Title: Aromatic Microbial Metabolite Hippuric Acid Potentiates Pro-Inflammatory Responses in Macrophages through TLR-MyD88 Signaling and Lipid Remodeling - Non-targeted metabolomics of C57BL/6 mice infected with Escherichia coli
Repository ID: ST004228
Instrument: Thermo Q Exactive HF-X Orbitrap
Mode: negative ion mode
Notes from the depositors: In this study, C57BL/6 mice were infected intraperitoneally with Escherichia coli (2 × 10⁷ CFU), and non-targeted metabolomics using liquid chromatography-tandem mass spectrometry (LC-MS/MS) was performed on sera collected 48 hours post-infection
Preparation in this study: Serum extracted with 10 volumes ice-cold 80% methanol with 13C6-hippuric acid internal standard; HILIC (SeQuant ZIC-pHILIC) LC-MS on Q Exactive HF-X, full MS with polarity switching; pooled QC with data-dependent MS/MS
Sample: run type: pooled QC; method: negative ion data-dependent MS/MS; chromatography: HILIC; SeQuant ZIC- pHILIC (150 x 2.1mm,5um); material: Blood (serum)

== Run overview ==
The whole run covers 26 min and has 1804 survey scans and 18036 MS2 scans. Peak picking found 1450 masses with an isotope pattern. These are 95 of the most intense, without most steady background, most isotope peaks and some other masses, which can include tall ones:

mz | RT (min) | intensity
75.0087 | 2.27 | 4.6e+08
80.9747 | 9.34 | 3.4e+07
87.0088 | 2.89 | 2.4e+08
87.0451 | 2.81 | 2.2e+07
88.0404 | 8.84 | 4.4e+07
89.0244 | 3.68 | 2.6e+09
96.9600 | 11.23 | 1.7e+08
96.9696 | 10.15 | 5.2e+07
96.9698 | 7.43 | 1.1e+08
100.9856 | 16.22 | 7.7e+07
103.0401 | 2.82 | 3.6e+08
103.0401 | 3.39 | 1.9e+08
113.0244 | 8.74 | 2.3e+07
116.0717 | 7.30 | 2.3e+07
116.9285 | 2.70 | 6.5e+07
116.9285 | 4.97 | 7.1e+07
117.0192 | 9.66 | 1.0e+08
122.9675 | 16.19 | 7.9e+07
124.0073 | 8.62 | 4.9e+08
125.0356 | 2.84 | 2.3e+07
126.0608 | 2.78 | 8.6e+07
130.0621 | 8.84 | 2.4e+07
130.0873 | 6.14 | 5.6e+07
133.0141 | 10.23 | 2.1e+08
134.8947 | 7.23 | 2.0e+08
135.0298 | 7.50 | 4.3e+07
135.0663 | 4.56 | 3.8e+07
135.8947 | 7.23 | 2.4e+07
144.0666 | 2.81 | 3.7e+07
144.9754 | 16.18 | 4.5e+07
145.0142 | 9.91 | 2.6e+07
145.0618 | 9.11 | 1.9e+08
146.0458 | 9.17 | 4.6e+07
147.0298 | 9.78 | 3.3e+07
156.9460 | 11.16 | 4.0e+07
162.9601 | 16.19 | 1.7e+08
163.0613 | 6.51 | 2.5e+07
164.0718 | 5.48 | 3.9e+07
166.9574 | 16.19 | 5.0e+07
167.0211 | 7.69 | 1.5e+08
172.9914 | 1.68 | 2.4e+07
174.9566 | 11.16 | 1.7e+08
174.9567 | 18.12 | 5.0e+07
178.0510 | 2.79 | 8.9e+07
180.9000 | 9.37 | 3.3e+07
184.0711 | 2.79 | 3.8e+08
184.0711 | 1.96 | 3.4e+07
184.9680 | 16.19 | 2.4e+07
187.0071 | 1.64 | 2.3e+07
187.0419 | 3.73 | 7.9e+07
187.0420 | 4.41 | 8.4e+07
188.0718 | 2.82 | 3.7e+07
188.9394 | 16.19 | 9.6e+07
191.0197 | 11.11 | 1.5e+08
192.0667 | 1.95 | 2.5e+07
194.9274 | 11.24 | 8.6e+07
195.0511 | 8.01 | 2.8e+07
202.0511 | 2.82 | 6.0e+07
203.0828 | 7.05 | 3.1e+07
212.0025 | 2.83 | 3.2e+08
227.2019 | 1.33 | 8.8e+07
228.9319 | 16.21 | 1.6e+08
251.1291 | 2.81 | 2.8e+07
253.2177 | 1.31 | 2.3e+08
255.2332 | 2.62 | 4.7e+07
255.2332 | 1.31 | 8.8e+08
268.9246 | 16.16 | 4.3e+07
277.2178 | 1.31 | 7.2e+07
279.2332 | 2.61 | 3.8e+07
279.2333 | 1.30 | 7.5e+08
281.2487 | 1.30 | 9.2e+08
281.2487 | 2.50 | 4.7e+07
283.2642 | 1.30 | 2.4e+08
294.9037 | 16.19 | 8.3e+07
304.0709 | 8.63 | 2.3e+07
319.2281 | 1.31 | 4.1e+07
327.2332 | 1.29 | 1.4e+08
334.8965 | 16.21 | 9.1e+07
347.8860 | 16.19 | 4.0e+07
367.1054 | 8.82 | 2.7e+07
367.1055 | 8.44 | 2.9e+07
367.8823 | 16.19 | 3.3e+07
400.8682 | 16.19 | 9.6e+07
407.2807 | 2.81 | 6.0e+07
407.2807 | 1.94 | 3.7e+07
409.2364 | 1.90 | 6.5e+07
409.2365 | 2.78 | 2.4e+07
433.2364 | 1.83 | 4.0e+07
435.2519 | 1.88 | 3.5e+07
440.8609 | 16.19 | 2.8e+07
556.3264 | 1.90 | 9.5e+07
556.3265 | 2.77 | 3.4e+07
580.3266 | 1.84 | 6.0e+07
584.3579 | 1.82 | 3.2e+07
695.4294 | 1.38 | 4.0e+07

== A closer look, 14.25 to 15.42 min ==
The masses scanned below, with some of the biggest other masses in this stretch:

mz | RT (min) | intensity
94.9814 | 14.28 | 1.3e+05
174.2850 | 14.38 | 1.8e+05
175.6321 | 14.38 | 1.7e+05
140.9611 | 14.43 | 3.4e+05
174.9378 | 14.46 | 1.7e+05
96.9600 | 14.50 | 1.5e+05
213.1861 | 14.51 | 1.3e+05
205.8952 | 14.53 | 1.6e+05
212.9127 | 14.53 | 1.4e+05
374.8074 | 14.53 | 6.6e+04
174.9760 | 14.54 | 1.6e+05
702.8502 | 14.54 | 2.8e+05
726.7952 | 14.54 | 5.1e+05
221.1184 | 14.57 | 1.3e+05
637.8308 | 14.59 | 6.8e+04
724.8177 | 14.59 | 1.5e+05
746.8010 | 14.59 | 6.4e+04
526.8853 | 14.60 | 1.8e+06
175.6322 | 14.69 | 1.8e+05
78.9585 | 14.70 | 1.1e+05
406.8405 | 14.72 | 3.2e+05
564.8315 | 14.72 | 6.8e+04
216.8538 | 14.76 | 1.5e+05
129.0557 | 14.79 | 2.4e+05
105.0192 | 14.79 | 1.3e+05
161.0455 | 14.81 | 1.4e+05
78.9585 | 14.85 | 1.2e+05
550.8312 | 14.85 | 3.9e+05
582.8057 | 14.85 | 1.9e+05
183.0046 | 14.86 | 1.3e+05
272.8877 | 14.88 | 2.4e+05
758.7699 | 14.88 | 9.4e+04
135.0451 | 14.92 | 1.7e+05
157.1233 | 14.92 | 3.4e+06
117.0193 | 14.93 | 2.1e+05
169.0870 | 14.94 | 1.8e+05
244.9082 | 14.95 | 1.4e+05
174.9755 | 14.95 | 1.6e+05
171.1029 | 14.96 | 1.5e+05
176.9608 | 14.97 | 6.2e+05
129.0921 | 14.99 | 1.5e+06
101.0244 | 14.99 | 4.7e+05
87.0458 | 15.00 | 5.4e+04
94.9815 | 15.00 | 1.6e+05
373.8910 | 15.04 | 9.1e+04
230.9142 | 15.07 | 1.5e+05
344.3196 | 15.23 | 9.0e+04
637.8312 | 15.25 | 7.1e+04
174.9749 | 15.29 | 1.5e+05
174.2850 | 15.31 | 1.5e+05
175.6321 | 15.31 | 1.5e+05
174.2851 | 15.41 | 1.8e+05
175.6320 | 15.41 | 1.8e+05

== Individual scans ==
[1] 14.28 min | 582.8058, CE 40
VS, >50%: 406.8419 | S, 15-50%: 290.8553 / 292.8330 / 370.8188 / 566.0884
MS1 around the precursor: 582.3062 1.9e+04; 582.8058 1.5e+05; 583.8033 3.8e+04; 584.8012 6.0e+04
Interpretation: Reads as inorganic or metal-containing ion.

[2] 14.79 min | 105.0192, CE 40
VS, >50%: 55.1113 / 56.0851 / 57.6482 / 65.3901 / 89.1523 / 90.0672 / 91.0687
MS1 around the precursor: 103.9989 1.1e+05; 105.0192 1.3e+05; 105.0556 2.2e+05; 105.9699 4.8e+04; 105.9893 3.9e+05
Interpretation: Tentative composition C3H5O4-. This ion alone may not settle the call. Some main peaks are unassigned, so the spectrum may be mixed. The spectrum may be mixed.

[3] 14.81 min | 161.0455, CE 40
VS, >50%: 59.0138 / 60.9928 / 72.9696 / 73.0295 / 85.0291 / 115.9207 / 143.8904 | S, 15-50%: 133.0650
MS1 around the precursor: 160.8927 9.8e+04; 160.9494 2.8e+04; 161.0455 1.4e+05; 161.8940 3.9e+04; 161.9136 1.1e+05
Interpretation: Ion formula C6H9O5-; adduct and structure open.

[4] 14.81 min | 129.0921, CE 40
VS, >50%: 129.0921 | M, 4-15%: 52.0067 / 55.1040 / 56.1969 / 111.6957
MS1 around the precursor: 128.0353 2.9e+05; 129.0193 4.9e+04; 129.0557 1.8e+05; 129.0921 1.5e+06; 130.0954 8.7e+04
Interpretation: Tentative composition C7H13O2-. A better scan would help confirm this.

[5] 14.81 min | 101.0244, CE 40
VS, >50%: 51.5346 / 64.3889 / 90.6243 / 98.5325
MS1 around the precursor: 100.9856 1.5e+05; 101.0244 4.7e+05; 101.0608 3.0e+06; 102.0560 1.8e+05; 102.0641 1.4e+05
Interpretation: Tentative composition C4H5O3-. This ion alone may not settle the call. The spectrum may be mixed.

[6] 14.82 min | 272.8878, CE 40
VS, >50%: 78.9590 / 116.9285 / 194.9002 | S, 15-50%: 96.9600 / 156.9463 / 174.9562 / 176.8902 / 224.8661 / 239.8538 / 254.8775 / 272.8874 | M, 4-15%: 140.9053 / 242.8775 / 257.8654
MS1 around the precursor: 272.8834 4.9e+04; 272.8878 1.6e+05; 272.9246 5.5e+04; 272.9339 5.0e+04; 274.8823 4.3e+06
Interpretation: Reads as inorganic or metal-containing ion.

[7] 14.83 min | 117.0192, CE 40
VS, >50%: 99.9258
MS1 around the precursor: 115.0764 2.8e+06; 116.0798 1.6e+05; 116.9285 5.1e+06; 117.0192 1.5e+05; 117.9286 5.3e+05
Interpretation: Tentative composition C4H5O4-. The spectrum may be mixed.

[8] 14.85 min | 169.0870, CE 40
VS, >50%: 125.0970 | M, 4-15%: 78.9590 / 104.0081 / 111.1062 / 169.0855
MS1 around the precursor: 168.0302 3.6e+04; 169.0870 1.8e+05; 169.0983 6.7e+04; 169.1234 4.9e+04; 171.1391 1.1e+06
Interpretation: Likely formula C9H14O3 ([M-H]-, ion C9H13O3-).
Assigned peaks:
  125.0970: C8H13O- loss of CO2
  169.0855: C9H13O3- (precursor)

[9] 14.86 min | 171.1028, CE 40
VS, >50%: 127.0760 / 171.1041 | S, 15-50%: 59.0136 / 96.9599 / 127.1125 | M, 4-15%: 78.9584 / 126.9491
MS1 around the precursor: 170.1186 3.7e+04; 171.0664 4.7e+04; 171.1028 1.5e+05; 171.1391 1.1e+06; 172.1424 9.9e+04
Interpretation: Ion formula C9H15O3-; adduct and structure open.
Assigned peaks:
  59.0136: C2H3O2-
  127.0760: C7H11O2- loss of C2H4O
  127.1125: C8H15O- loss of CO2
  171.1041: C9H15O3- (precursor)

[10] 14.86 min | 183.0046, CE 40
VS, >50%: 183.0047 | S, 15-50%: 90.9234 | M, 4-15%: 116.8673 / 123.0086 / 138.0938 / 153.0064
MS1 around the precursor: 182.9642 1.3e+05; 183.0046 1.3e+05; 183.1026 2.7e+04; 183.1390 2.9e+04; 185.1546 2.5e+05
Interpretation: Tentative composition C6H3N2O5-. The spectrum may be mixed.

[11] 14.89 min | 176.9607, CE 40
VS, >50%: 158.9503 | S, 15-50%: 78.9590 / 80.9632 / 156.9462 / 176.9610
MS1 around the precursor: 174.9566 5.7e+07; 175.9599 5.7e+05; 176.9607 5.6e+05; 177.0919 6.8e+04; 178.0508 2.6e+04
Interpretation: Reads as inorganic or metal-containing ion.

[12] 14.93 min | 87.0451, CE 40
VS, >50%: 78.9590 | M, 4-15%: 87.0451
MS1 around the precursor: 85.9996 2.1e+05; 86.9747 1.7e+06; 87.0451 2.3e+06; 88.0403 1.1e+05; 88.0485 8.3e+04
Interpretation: Tentative composition C4H7O2-. Some main peaks are unassigned, so the spectrum may be mixed.

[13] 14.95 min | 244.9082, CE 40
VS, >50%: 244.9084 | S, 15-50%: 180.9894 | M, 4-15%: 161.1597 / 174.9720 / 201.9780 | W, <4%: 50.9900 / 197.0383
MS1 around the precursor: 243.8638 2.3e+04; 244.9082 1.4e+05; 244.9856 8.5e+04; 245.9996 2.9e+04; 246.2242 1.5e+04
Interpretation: Tentative composition C8Cl3N2O-.

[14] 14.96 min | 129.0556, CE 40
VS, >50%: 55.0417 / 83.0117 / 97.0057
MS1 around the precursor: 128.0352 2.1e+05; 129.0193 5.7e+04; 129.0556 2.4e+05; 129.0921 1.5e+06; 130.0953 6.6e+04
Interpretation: Tentative composition C6H9O3-. The spectrum may be mixed.

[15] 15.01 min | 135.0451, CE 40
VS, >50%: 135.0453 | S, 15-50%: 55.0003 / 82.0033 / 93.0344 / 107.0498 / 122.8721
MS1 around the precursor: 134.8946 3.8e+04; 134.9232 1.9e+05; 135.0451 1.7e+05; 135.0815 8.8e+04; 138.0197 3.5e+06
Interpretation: Likely formula C8H8O2 ([M-H]-, ion C8H7O2-). The spectrum may be mixed.

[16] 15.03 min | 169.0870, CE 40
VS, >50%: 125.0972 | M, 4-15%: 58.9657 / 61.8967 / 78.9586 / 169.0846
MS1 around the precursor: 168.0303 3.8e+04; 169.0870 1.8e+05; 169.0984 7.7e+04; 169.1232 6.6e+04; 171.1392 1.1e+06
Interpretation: Likely formula C9H14O3 ([M-H]-, ion C9H13O3-).
Assigned peaks:
  125.0972: C8H13O- loss of CO2

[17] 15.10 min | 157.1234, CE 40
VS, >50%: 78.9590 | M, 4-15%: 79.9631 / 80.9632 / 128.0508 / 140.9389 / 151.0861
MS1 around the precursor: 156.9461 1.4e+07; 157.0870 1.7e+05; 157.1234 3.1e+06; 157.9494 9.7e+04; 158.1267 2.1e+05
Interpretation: Tentative composition C9H17O2-. Some main peaks are unassigned, so the spectrum may be mixed. The spectrum may be mixed.

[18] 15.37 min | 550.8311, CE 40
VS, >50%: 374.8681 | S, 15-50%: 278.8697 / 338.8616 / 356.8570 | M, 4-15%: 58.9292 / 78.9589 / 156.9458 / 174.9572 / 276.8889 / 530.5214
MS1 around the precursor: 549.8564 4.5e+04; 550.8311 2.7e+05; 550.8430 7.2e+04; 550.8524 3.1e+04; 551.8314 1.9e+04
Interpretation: Reads as inorganic or metal-containing ion.

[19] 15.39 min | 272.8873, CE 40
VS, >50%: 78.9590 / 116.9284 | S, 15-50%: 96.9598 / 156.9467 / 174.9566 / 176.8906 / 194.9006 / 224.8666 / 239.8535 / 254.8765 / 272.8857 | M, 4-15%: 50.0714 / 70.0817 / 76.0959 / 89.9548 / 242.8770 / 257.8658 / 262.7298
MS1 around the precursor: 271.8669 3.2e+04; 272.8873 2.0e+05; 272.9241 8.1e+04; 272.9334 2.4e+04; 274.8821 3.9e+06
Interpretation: Reads as inorganic or metal-containing ion.

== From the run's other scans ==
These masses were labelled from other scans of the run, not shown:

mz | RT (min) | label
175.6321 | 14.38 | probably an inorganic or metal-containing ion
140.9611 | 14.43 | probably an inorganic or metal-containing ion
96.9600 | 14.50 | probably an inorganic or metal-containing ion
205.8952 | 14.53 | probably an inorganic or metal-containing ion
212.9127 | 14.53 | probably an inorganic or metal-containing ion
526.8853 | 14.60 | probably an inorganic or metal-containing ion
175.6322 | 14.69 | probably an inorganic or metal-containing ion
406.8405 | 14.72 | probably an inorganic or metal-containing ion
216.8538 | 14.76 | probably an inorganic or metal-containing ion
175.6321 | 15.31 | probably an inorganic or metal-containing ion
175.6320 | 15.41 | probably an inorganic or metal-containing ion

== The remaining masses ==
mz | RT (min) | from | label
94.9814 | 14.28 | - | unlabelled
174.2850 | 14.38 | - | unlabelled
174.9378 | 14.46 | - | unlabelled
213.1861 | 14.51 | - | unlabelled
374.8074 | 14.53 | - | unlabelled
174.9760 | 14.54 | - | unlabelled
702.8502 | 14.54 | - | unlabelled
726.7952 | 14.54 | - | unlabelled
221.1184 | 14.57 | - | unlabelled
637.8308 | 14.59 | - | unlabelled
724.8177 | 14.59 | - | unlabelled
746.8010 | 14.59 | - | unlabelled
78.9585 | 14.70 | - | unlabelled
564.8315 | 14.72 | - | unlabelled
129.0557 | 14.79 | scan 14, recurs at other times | tentatively C6H9O3- (the spectrum may be mixed) (perhaps background, or a peak's tail)
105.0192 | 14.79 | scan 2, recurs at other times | tentatively C3H5O4- (the spectrum may be mixed) (perhaps background, or a peak's tail)
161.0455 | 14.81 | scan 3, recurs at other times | probably C6H9O5- (perhaps background, or a peak's tail)
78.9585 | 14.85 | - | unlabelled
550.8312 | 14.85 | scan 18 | probably an inorganic or metal-containing ion
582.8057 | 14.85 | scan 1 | probably an inorganic or metal-containing ion
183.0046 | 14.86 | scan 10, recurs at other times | tentatively C6H3N2O5- (the spectrum may be mixed) (perhaps background, or a peak's tail)
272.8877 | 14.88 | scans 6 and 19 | probably an inorganic or metal-containing ion
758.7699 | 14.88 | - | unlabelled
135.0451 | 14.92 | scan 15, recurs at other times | probably C8H8O2 [M-H]- (the spectrum may be mixed) (perhaps background, or a peak's tail)
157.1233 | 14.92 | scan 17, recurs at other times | tentatively C9H17O2- (the spectrum may be mixed) (perhaps background, or a peak's tail)
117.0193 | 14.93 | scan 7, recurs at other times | tentatively C4H5O4- (the spectrum may be mixed) (perhaps background, or a peak's tail)
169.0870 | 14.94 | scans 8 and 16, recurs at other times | probably C9H14O3 [M-H]- (perhaps background, or a peak's tail)
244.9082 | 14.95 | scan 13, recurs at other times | tentatively C8Cl3N2O- (perhaps background, or a peak's tail)
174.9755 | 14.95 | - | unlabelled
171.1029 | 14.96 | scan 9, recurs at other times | C9H15O3- (perhaps background, or a peak's tail)
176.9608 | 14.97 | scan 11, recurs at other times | probably an inorganic or metal-containing ion (perhaps background, or a peak's tail)
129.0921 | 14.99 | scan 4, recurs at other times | tentatively C7H13O2- (perhaps background, or a peak's tail)
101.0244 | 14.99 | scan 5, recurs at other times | tentatively C4H5O3- (the spectrum may be mixed) (perhaps background, or a peak's tail)
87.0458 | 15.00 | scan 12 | tentatively C4H7O2- (the spectrum may be mixed)
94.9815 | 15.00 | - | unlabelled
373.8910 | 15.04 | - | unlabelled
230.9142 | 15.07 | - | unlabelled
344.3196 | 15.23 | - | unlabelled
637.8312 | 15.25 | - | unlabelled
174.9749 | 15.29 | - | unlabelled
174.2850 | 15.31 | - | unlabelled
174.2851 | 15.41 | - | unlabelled